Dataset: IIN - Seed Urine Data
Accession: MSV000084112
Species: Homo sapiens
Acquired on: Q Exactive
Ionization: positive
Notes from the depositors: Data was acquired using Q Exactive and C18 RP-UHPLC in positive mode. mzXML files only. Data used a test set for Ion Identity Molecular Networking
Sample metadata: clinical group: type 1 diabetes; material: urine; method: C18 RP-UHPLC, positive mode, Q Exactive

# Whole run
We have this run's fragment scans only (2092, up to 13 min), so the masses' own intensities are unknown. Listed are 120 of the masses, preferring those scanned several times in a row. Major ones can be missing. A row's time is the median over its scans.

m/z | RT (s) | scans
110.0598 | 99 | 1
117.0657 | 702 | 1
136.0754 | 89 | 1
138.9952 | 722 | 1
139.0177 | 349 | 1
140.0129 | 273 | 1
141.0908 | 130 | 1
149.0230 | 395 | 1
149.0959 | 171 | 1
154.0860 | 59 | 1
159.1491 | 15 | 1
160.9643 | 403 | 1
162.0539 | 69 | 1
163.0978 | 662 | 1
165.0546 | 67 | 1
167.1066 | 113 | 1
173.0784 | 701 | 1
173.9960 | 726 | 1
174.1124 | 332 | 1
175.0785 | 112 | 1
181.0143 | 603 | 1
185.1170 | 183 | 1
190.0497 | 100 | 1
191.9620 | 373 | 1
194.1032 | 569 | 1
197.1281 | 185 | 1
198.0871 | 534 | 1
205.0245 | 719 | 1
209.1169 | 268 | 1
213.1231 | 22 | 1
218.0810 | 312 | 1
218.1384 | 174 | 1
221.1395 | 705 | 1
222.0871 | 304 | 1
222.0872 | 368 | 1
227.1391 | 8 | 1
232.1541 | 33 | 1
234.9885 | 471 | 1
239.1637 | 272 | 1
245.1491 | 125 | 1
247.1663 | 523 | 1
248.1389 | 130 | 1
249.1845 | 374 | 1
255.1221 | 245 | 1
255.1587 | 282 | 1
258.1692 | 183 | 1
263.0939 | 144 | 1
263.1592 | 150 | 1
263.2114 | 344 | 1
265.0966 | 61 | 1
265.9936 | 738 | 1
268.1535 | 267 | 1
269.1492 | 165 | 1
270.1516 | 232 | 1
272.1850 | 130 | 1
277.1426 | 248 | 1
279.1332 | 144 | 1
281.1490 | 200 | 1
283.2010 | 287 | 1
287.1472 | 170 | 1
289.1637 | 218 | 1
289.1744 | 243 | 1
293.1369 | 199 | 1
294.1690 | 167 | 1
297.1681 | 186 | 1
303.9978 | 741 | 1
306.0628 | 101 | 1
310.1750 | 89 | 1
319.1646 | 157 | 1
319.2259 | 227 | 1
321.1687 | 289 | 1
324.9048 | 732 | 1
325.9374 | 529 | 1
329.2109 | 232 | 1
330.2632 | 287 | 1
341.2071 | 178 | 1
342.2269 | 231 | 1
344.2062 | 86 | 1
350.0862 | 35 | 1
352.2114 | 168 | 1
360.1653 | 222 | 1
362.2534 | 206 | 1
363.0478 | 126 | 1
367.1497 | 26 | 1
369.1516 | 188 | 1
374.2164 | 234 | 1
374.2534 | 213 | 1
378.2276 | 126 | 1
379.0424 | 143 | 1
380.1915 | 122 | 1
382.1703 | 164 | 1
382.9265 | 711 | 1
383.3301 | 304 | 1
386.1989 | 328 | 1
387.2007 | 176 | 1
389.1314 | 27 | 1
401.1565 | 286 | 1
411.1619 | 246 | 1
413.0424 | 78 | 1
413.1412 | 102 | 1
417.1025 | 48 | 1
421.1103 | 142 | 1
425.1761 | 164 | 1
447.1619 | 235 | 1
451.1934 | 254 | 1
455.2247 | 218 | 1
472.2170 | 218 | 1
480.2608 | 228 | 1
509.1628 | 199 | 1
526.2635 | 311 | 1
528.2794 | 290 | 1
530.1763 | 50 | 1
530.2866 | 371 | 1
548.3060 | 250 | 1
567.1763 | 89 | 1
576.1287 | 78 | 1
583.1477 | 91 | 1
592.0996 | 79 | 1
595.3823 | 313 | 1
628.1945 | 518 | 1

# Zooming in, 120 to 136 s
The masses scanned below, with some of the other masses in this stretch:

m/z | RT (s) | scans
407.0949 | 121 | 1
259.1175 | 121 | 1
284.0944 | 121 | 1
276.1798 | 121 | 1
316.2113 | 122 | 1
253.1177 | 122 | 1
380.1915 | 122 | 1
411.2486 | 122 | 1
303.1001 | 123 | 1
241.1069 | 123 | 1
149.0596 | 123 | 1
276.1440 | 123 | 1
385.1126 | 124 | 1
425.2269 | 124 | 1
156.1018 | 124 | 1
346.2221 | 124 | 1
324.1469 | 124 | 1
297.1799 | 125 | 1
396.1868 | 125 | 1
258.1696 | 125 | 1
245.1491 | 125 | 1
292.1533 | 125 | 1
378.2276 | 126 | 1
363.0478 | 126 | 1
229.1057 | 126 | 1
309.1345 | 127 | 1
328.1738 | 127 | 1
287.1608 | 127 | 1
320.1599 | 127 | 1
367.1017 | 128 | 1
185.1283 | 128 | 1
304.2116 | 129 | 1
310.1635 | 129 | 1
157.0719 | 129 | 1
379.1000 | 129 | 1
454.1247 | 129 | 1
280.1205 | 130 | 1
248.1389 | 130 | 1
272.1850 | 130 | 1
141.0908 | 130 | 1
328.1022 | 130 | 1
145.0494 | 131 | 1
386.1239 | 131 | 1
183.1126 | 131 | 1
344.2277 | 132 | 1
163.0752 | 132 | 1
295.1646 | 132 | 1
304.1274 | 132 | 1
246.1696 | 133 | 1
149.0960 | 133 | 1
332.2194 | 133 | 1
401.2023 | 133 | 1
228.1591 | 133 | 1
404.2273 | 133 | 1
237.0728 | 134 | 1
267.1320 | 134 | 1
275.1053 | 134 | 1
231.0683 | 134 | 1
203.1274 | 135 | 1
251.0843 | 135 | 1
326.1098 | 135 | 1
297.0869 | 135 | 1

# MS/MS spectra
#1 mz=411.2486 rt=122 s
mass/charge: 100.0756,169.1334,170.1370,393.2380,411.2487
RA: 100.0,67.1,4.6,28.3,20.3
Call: Ion formula probably C21H35N2O6+. Estimated probability 0.53.
Fragment ions: 411.2487: precursor; 393.2380: C21H33N2O5+ loss of H2O; 169.1334: C9H17N2O+; 100.0756: C5H10NO+

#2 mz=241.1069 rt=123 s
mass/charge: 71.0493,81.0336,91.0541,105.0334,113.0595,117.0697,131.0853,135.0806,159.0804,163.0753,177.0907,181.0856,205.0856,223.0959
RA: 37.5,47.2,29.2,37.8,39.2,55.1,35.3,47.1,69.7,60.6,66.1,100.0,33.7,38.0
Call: Composition C12H17O5+; not identified further. Estimated probability 1.00.
Fragment ions: 223.0959: C12H15O4+ loss of H2O; 205.0856: C12H13O3+ loss of 2 H2O; 181.0856: C10H13O3+ loss of C2H4O2; 177.0907: C11H13O2+ loss of CH2O2 + H2O; 163.0753: C10H11O2+ loss of C2H6O3; 159.0804: C11H11O+; 135.0806: C9H11O+; 131.0853: C10H11+; 117.0697: C9H9+; 113.0595: C6H9O2+; 105.0334: C7H5O+; 91.0541: C7H7+; 81.0336: C5H5O+; 71.0493: C4H7O+

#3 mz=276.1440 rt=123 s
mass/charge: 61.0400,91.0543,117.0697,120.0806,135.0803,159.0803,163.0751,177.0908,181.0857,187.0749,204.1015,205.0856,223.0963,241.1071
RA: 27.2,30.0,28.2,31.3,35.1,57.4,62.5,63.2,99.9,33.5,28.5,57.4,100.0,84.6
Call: Composition C12H22NO6+; not identified further. Estimated probability 0.99.
Fragment ions: 241.1071: C12H17O5+ loss of H2O + NH3; 223.0963: C12H15O4+ loss of 2 H2O + NH3; 205.0856: C12H13O3+; 204.1015: C12H14NO2+; 187.0749: C12H11O2+; 181.0857: C10H13O3+; 177.0908: C11H13O2+; 163.0751: C10H11O2+; 159.0803: C11H11O+; 135.0803: C9H11O+; 117.0697: C9H9+; 91.0543: C7H7+

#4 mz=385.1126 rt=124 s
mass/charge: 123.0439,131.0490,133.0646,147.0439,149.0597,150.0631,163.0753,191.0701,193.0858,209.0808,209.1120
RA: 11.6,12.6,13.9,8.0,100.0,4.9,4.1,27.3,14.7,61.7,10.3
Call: Composition C17H21O10+; not identified further. Estimated probability 0.99.
Fragment ions: 209.0808: C11H13O4+; 193.0858: C11H13O3+; 191.0701: C11H11O3+; 163.0753: C10H11O2+; 149.0597: C9H9O2+; 147.0439: C9H7O2+; 133.0646: C9H9O+; 131.0490: C9H7O+; 123.0439: C7H7O2+

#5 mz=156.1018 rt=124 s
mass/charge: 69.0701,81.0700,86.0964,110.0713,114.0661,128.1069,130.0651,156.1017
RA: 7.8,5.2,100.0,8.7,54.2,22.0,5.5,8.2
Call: Composition C8H14NO2+; not identified further. Estimated probability 1.00.
Fragment ions: 156.1017: precursor; 128.1069: C7H14NO+ loss of CO; 86.0964: C5H12N+ loss of C3H2O2; 81.0700: C6H9+ loss of C2H5NO2; 69.0701: C5H9+ loss of C3H5NO2
Ranked candidates: 0.12 N-Acetyl-allo-isoleucine, CCC(C)C(NC(C)=O)C(=O)O as [M+H-H2O]+; 0.07 4-butyl-2-methyl-4H-1,3-oxazol-5-one, CCCCC1N=C(C)OC1=O as [M+H]+; 0.06 N-acetyl-l-leucine, CC(=O)NC(CC(C)C)C(=O)O as [M+H-H2O]+; 0.05 4-[(2S)-butan-2-yl]-2-methyl-4H-1,3-oxazol-5-one, CCC(C)C1N=C(C)OC1=O as [M+H]+; 0.04 2-methyl-4-(2-methylpropyl)-4H-1,3-oxazol-5-one, CC1=NC(CC(C)C)C(=O)O1 as [M+H]+; 0.66 something else

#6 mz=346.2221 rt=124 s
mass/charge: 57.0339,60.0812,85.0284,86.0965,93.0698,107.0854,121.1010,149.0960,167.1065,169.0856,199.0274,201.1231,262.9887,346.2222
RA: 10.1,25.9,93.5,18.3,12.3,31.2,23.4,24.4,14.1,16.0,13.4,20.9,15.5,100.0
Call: Lipid: CAR 10:1;O2 (C17H31NO6, [M+H]+).
Fragment ions: 346.2222: precursor; 169.0856: C9H13O3+; 167.1065: C10H15O2+; 149.0960: C10H13O+; 121.1010: C9H13+; 107.0854: C8H11+; 93.0698: C7H9+; 86.0965: C5H12N+; 85.0284: C4H5O2+; 60.0812: C3H10N+; 57.0339: C3H5O+

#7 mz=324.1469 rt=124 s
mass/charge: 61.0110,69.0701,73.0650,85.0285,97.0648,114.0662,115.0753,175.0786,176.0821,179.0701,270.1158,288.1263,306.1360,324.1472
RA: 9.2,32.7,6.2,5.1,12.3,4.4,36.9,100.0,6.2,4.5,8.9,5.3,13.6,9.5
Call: Level 4: C13H25NO6S | [M+H]+.
Fragment ions: 324.1472: precursor; 306.1360: C13H24NO5S+ loss of H2O; 288.1263: C13H22NO4S+ loss of 2 H2O; 270.1158: C13H20NO3S+ loss of 3 H2O; 179.0701: C10H11O3+; 175.0786: C8H15O2S+; 115.0753: C6H11O2+; 97.0648: C6H9O+; 85.0285: C4H5O2+; 73.0650: C4H9O+; 69.0701: C5H9+; 61.0110: C2H5S+

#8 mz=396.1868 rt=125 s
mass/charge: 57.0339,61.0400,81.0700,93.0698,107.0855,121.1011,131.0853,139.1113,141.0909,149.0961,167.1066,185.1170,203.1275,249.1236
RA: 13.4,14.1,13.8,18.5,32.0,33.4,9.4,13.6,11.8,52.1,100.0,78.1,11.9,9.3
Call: Likely formula C16H26O10 ([M+NH4]+, ion C16H30NO10+). Estimated probability 0.97.
Fragment ions: 203.1275: C10H19O4+; 185.1170: C10H17O3+; 167.1066: C10H15O2+; 149.0961: C10H13O+; 141.0909: C8H13O2+; 139.1113: C9H15O+; 131.0853: C10H11+; 121.1011: C9H13+; 107.0855: C8H11+; 93.0698: C7H9+; 81.0700: C6H9+; 57.0339: C3H5O+

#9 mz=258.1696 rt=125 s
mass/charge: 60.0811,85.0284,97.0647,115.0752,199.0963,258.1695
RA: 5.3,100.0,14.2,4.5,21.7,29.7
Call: CAR 6:1, C13H23NO4, [M+H]+; acylcarnitine by its class-specific fragments.
Fragment ions: 258.1695: precursor; 199.0963: C10H15O4+ loss of C3H9N; 115.0752: C6H11O2+; 97.0647: C6H9O+; 85.0284: C4H5O2+; 60.0811: C3H10N+

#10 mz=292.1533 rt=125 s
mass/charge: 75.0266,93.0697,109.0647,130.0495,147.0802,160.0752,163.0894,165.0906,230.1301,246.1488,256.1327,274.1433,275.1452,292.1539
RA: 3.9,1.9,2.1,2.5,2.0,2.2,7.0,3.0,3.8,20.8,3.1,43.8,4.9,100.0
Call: Likely formula C16H21NO4 ([M+H]+, ion C16H22NO4+). Estimated probability 0.79.
Fragment ions: 292.1539: precursor; 274.1433: C16H20NO3+ loss of H2O; 256.1327: C16H18NO2+ loss of 2 H2O; 246.1488: C15H20NO2+ loss of CH2O2; 165.0906: C10H13O2+; 160.0752: C10H10NO+; 147.0802: C10H11O+; 130.0495: C5H8NO3+; 109.0647: C7H9O+; 93.0697: C7H9+
Ranked candidates for C16H21NO4 [M+H]+: 0.20 O=C1CC2CC3C(=O)C4(O)N5CCCC13C4(C2)C(O)CC5; 0.04 O=C1C=C2C(O)(CCCN3CCC4=CCC(O)CC423)CO1; 0.76 something else

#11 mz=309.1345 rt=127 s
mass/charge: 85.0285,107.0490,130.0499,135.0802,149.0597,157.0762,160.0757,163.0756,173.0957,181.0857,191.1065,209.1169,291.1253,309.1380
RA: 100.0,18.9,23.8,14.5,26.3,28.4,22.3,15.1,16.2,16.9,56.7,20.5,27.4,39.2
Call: Ranked ion formulas (unconfirmed): C17H17N4O2+ 0.57. If right, neutral C17H16N4O2, [M+H]+. Assuming C17H17N4O2+: assigned product ions: 173.0957 C12H13O+, 163.0756 C10H11O2+, 160.0757 C10H10NO+, 157.0762 C10H9N2+, 149.0597 C9H9O2+, 135.0802 C9H11O+, 107.0490 C7H7O+, 85.0285 C4H5O2+. Mass differences fit H2O to 291.1253.

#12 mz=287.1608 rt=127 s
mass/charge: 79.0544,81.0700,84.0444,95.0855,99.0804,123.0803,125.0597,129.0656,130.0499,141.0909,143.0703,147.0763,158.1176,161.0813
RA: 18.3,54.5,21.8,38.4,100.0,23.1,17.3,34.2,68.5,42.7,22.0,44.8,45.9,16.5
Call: Likely formula C13H22N2O5 ([M+H]+, ion C13H23N2O5+). Estimated probability 0.96. Class: Carboxylic acids and derivatives.
Fragment ions: 161.0813: C7H13O4+; 158.1176: C8H16NO2+; 147.0763: C5H11N2O3+; 143.0703: C7H11O3+; 141.0909: C8H13O2+; 130.0499: C5H8NO3+; 129.0656: C5H9N2O2+; 125.0597: C7H9O2+; 123.0803: C8H11O+; 99.0804: C6H11O+; 95.0855: C7H11+; 84.0444: C4H6NO+; 81.0700: C6H9+; 79.0544: C6H7+

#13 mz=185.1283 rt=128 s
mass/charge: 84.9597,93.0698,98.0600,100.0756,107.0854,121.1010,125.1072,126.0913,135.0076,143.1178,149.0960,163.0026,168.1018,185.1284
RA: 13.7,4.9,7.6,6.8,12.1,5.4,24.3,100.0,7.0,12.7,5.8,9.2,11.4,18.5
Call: Ion formula probably C9H17N2O2+. Estimated probability 0.81.
Fragment ions: 185.1284: precursor; 168.1018: C9H14NO2+ loss of NH3; 143.1178: C7H15N2O+ loss of C2H2O; 126.0913: C7H12NO+ loss of C2H5NO; 125.1072: C7H13N2+ loss of C2H4O2; 107.0854: C8H11+ loss of CH6N2O2; 100.0756: C5H10NO+ loss of C4H7NO; 98.0600: C5H8NO+ loss of C4H9NO; 93.0698: C7H9+ loss of C2H8N2O2

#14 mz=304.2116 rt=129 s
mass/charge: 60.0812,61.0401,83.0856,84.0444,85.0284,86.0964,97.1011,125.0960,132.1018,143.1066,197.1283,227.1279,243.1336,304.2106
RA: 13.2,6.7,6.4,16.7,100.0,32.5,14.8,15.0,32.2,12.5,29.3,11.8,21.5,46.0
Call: Fragments are those of a acylcarnitine. Mass fits CAR 8:0;O, C15H29NO5, as [M+H]+.
Fragment ions: 304.2106: precursor; 227.1279: C12H19O4+; 143.1066: C8H15O2+; 132.1018: C6H14NO2+; 125.0960: C8H13O+; 97.1011: C7H13+; 86.0964: C5H12N+; 85.0284: C4H5O2+; 84.0444: C4H6NO+; 83.0856: C6H11+; 60.0812: C3H10N+

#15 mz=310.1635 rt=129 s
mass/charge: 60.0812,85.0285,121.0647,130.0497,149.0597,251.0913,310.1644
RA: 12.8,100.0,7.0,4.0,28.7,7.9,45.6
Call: Composition C16H24NO5+; not identified further. Estimated probability 0.94.
Fragment ions: 310.1644: precursor; 251.0913: C13H15O5+ loss of C3H9N; 149.0597: C9H9O2+; 130.0497: C5H8NO3+; 121.0647: C8H9O+; 85.0285: C4H5O2+; 60.0812: C3H10N+

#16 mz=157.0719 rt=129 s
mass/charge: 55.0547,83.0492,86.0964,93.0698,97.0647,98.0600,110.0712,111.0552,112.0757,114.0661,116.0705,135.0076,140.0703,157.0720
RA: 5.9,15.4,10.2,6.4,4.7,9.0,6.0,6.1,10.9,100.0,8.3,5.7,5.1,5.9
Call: Composition C5H9N4O2+; not identified further. Estimated probability 1.00.
Fragment ions: 157.0720: precursor; 114.0661: C4H8N3O+ loss of HNCO

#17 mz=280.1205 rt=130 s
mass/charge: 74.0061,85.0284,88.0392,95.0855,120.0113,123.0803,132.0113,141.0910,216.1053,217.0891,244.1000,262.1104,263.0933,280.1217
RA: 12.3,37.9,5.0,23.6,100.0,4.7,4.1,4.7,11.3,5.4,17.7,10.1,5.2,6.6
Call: Likely formula C11H21NO5S ([M+H]+, ion C11H22NO5S+). Estimated probability 0.89. Class: Carboxylic acids and derivatives.
Fragment ions: 280.1217: precursor; 262.1104: C11H20NO4S+ loss of H2O; 244.1000: C11H18NO3S+ loss of 2 H2O; 217.0891: C10H17O3S+ loss of CH5NO2; 216.1053: C10H18NO2S+ loss of CH2O2 + H2O; 141.0910: C8H13O2+; 132.0113: C4H6NO2S+; 123.0803: C8H11O+; 120.0113: C3H6NO2S+; 95.0855: C7H11+; 88.0392: C3H6NO2+; 85.0284: C4H5O2+; 74.0061: C2H4NS+
Ranked candidates for C11H21NO5S [M+H]+: 0.15 CCCCCC(O)C(SCC(N)C(=O)O)C(=O)O (in silico); 0.85 something else

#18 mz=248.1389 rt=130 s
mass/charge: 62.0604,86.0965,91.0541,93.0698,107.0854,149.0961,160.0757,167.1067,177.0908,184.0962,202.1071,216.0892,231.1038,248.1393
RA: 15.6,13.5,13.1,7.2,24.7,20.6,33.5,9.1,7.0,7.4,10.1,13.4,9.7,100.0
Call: Ion formula probably C13H18N3O2+. Estimated probability 0.68.
Fragment ions: 248.1393: precursor; 216.0892: C12H12N2O2+•; 177.0908: C11H13O2+ loss of C2H5N3; 167.1067: C10H15O2+ loss of C3H3N3; 160.0757: C10H10NO+ loss of C3H8N2O; 149.0961: C10H13O+ loss of C3H5N3O; 107.0854: C8H11+; 93.0698: C7H9+; 91.0541: C7H7+; 86.0965: C5H12N+; 62.0604: C2H8NO+

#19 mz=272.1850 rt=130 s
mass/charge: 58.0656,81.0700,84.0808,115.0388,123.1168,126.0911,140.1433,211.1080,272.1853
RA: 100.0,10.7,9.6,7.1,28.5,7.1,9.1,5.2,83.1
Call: Likely formula C14H25NO4 ([M+H]+, ion C14H26NO4+). Estimated probability 0.95. Class: Fatty Acyls.
Fragment ions: 272.1853: precursor; 140.1433: C9H18N+; 126.0911: C7H12NO+; 123.1168: C9H15+; 115.0388: C5H7O3+; 84.0808: C5H10N+; 81.0700: C6H9+; 58.0656: C3H8N+
Ranked candidates for C14H25NO4 [M+H]+: 0.25 COC(=O)CCC(=O)OC1CC(C)(C)NC(C)(C)C1; 0.23 CC1(C)CC(OC(=O)CCCC(=O)O)CC(C)(C)N1; 0.04 CC(CC(=O)OC1CC(C)(C)NC(C)(C)C1)C(=O)O; 0.48 something else

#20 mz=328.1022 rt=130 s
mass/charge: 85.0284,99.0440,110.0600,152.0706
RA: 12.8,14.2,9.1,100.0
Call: Neutral formula C14H17NO8 ([M+H]+); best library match Acetaminophen glucuronide, SMILES CC(=O)Nc1ccc(OC2OC(C(=O)O)C(O)C(O)C2O)cc1. No standard was run, so an isomer is possible. Compound class: Organooxygen compounds.
Fragment ions: 152.0706: C8H10NO2+; 110.0600: C6H8NO+; 85.0284: C4H5O2+

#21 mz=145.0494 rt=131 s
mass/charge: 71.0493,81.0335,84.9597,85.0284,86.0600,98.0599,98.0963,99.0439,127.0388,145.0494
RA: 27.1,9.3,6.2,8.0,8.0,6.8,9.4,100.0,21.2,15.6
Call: Composition C6H9O4+; not identified further. Estimated probability 1.00.
Fragment ions: 145.0494: precursor; 127.0388: C6H7O3+ loss of H2O; 99.0439: C5H7O2+ loss of CH2O2; 85.0284: C4H5O2+ loss of C2H4O2; 81.0335: C5H5O+ loss of CH2O2 + H2O; 71.0493: C4H7O+ loss of C2H2O3

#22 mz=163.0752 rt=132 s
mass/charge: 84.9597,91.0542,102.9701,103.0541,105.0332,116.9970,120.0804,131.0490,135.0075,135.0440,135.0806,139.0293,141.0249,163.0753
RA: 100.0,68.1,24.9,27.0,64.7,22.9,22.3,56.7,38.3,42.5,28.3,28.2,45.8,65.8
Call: Mass differences fit CO to 135.0806, C2H4 to 135.0440, CH4O to 131.0490, C2H4O2 to 103.0541. By mass alone: 135.0806 C9H11O+, 103.0541 C8H7+, 91.0542 C7H7+.

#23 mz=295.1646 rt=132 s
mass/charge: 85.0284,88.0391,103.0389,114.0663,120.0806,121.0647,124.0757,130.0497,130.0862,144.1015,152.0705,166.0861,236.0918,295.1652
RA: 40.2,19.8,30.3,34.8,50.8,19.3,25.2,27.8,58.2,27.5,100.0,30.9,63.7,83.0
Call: Likely formula C15H22N2O4 ([M+H]+, ion C15H23N2O4+). Estimated probability 0.83.
Fragment ions: 295.1652: precursor; 236.0918: C12H14NO4+ loss of C3H9N; 166.0861: C9H12NO2+; 152.0705: C8H10NO2+; 144.1015: C7H14NO2+; 130.0862: C6H12NO2+; 130.0497: C5H8NO3+; 124.0757: C7H10NO+; 121.0647: C8H9O+; 120.0806: C8H10N+; 103.0389: C4H7O3+; 88.0391: C3H6NO2+; 85.0284: C4H5O2+

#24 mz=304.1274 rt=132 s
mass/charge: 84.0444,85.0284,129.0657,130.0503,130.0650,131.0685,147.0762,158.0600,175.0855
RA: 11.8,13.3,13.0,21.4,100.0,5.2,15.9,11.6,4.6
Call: Likely indol-3-ylacetylglutamine, NC(=O)CCC(NC(=O)Cc1c[nH]c2ccccc12)C(=O)O (C15H17N3O4, [M+H]+). Estimated probability 0.71. Class: Carboxylic acids and derivatives.
Fragment ions: 175.0855: C10H11N2O+ (*NC(=O)Cc1c[nH]c2ccccc12); 158.0600: C10H8NO+ (*C(=O)Cc1c[nH]c2ccccc12); 147.0762: C5H11N2O3+ (*NC(CCC(N)=O)C(=O)O); 130.0650: C9H8N+ indolylmethyl (quinolinium); 130.0503: C5H8NO3+ (*C(CCC(N)=O)C(=O)O); 129.0657: C5H9N2O2+; 85.0284: C4H5O2+; 84.0444: C4H6NO+
Ranked candidates for C15H17N3O4 [M+H]+: 0.71 indol-3-ylacetylglutamine, NC(=O)CCC(NC(=O)Cc1c[nH]c2ccccc12)C(=O)O; 0.29 something else

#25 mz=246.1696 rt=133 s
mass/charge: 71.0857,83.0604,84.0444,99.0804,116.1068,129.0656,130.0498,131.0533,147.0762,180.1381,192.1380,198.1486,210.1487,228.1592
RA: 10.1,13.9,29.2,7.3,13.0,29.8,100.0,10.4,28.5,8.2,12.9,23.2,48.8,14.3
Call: Composition C12H24NO4+; not identified further. Estimated probability 0.99.
Fragment ions: 228.1592: C12H22NO3+ loss of H2O; 210.1487: C12H20NO2+ loss of 2 H2O; 198.1486: C11H20NO2+ loss of CH4O2; 192.1380: C12H18NO+ loss of 3 H2O; 180.1381: C11H18NO+; 130.0498: C5H8NO3+; 116.1068: C6H14NO+; 99.0804: C6H11O+; 84.0444: C4H6NO+; 71.0857: C5H11+

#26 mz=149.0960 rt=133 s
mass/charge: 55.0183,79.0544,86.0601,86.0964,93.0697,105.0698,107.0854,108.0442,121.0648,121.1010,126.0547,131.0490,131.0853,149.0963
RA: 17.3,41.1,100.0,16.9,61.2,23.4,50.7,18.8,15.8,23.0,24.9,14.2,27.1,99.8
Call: Mass differences fit H2O to 131.0853, CO to 121.1010, C2H4 to 121.0648, C2H2O to 107.0854. By mass alone: 131.0853 C10H11+, 121.1010 C9H13+, 121.0648 C8H9O+, 107.0854 C8H11+, 105.0698 C8H9+, 93.0697 C7H9+, 86.0964 C5H12N+, 79.0544 C6H7+, 55.0183 C3H3O+.

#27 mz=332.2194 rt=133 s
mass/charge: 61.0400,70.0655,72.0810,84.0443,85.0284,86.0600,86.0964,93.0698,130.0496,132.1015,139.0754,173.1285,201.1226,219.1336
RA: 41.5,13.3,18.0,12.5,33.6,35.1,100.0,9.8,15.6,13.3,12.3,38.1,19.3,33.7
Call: Likely formula C15H29N3O5 ([M+H]+, ion C15H30N3O5+). A better scan would help confirm this. Estimated probability 0.82.
Fragment ions: 219.1336: C9H19N2O4+; 201.1226: C9H17N2O3+; 173.1285: C8H17N2O2+; 139.0754: C8H11O2+; 132.1015: C6H14NO2+; 130.0496: C5H8NO3+; 93.0698: C7H9+; 86.0964: C5H12N+; 86.0600: C4H8NO+; 85.0284: C4H5O2+; 84.0443: C4H6NO+; 72.0810: C4H10N+; 70.0655: C4H8N+
Ranked candidates for C15H29N3O5 [M+H]+: 0.09 Ile-Ser-Ile, CCC(C)C(N)C(=O)NC(CO)C(=O)NC(C(=O)O)C(C)CC; 0.05 Leu-Ser-Leu, CC(C)CC(N)C(=O)NC(CO)C(=O)NC(CC(C)C)C(=O)O; 0.04 Ile-Ser-Leu, CCC(C)C(N)C(=O)NC(CO)C(=O)NC(CC(C)C)C(=O)O; 0.03 Leu-Ser-Ile, CCC(C)C(NC(=O)C(CO)NC(=O)C(N)CC(C)C)C(=O)O; 0.79 something else

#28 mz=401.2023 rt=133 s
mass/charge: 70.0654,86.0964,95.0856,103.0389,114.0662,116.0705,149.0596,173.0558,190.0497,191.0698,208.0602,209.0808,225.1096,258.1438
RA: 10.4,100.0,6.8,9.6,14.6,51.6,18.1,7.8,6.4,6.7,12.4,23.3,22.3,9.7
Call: Likely formula C17H28N4O7 ([M+H]+, ion C17H29N4O7+). Estimated probability 0.96.
Fragment ions: 258.1438: C11H20N3O4+; 225.1096: C10H15N3O3+•; 209.0808: C11H13O4+; 208.0602: C10H10NO4+; 191.0698: C11H11O3+; 190.0497: C10H8NO3+; 173.0558: C6H9N2O4+; 149.0596: C9H9O2+; 116.0705: C5H10NO2+; 114.0662: C4H8N3O+; 103.0389: C4H7O3+; 95.0856: C7H11+; 86.0964: C5H12N+; 70.0654: C4H8N+

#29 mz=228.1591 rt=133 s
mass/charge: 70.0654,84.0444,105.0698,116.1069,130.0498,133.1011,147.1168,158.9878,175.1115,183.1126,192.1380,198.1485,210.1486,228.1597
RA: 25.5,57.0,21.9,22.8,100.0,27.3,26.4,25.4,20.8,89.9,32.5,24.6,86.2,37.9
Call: Composition C12H22NO3+; not identified further. Estimated probability 1.00.
Fragment ions: 228.1597: precursor; 210.1486: C12H20NO2+ loss of H2O; 198.1485: C11H20NO2+ loss of CH2O; 192.1380: C12H18NO+ loss of 2 H2O; 175.1115: C12H15O+ loss of 2 H2O + NH3; 147.1168: C11H15+; 133.1011: C10H13+; 130.0498: C5H8NO3+ loss of C7H14; 116.1069: C6H14NO+; 105.0698: C8H9+; 84.0444: C4H6NO+; 70.0654: C4H8N+

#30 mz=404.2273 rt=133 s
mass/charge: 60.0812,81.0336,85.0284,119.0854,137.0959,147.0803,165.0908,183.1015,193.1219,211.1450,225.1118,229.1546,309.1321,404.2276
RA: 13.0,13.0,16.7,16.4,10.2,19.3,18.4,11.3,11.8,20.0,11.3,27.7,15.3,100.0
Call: Composition C19H34NO8+; not identified further. A better scan would help confirm this. Estimated probability 0.90.
Fragment ions: 404.2276: precursor; 309.1321: C16H21O6+; 225.1118: C12H17O4+; 193.1219: C12H17O2+; 183.1015: C10H15O3+; 165.0908: C10H13O2+; 147.0803: C10H11O+; 137.0959: C9H13O+; 119.0854: C9H11+; 85.0284: C4H5O2+; 81.0336: C5H5O+

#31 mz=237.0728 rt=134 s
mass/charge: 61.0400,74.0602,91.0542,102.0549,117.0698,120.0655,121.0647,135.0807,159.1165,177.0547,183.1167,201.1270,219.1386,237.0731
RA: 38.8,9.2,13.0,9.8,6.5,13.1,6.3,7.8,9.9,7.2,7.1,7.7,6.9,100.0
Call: Mass differences fit C6H8O6 to 61.0400. By mass alone: 135.0807 C9H11O+, 121.0647 C8H9O+, 120.0655 C4H10NO3+, 102.0549 C4H8NO2+, 91.0542 C7H7+, 74.0602 C3H8NO+.

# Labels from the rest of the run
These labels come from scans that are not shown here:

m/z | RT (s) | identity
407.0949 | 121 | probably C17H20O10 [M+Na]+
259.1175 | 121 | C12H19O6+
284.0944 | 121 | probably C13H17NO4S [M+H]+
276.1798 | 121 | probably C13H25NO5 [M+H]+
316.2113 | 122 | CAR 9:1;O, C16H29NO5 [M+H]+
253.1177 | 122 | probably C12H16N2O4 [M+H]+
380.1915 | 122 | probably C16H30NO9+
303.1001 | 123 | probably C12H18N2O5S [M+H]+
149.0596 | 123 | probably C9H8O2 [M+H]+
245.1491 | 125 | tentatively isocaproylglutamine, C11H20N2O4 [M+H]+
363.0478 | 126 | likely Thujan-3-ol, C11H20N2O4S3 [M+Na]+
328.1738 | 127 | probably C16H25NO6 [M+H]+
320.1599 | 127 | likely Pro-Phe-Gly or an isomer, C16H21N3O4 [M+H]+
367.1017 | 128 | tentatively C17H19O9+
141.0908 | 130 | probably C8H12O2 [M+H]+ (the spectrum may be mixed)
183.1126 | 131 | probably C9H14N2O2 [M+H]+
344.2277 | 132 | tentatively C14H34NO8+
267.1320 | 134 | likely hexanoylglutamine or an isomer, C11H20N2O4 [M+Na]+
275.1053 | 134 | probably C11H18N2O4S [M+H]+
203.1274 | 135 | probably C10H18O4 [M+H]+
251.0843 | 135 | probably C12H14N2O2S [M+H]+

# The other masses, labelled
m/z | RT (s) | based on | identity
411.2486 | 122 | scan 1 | tentatively C21H35N2O6+
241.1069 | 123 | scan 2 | C12H17O5+
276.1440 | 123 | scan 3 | C12H22NO6+
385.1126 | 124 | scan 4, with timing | probably [M+H]+ of the molecule that gives 407.0949 (C17H20O10)
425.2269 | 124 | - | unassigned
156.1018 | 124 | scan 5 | C8H14NO2+
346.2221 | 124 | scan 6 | CAR 10:1;O2, C17H31NO6 [M+H]+
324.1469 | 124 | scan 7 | probably C13H25NO6S [M+H]+
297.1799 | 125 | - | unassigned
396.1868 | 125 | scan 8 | probably C16H26O10 [M+NH4]+
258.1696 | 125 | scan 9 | CAR 6:1, C13H23NO4 [M+H]+
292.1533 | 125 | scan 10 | probably C16H21NO4 [M+H]+
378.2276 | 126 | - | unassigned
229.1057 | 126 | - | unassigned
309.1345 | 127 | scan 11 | unassigned
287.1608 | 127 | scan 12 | probably C13H22N2O5 [M+H]+
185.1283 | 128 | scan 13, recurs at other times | tentatively C9H17N2O2+ (perhaps background, or a peak's tail)
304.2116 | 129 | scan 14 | CAR 8:0;O, C15H29NO5 [M+H]+
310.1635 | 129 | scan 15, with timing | probably [M+H-H2O]+ of the molecule that gives 328.1738 (C16H25NO6)
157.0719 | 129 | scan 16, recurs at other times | C5H9N4O2+ (perhaps background, or a peak's tail)
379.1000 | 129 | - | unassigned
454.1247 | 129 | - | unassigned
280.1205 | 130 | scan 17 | probably C11H21NO5S [M+H]+
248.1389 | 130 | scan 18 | tentatively C13H18N3O2+
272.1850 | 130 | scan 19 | probably C14H25NO4 [M+H]+
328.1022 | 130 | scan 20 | putatively Acetaminophen glucuronide or an isomer, C14H17NO8 [M+H]+
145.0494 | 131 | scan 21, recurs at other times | C6H9O4+ (perhaps background, or a peak's tail)
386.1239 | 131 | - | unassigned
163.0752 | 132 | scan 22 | unassigned
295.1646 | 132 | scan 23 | probably C15H22N2O4 [M+H]+
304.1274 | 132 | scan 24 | likely indol-3-ylacetylglutamine, C15H17N3O4 [M+H]+
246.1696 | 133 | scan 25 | C12H24NO4+
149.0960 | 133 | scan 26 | unassigned
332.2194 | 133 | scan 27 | probably C15H29N3O5 [M+H]+
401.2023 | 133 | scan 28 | probably C17H28N4O7 [M+H]+
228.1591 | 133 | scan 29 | C12H22NO3+
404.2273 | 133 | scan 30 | probably C19H34NO8+
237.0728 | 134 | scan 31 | unassigned
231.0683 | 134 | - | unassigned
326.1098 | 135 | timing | probably [M+Na]+ of the molecule that gives 304.1274 (likely indol-3-ylacetylglutamine)
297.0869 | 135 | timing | probably [M+Na]+ of the molecule that gives 275.1053 (C11H18N2O4S)

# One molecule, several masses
- At 121 s, 2 masses probably come from one molecule, C17H20O10: 407.0949 [M+Na]+ and 385.1126 [M+H]+.
- At 127 s, 2 masses probably come from one molecule, C16H25NO6: 328.1738 [M+H]+ and 310.1635 [M+H-H2O]+.
- At 132 s, 2 masses probably come from one molecule, likely indol-3-ylacetylglutamine (C15H17N3O4): 304.1274 [M+H]+ and 326.1098 [M+Na]+.
- At 134 s, 2 masses probably come from one molecule, C11H18N2O4S: 275.1053 [M+H]+ and 297.0869 [M+Na]+.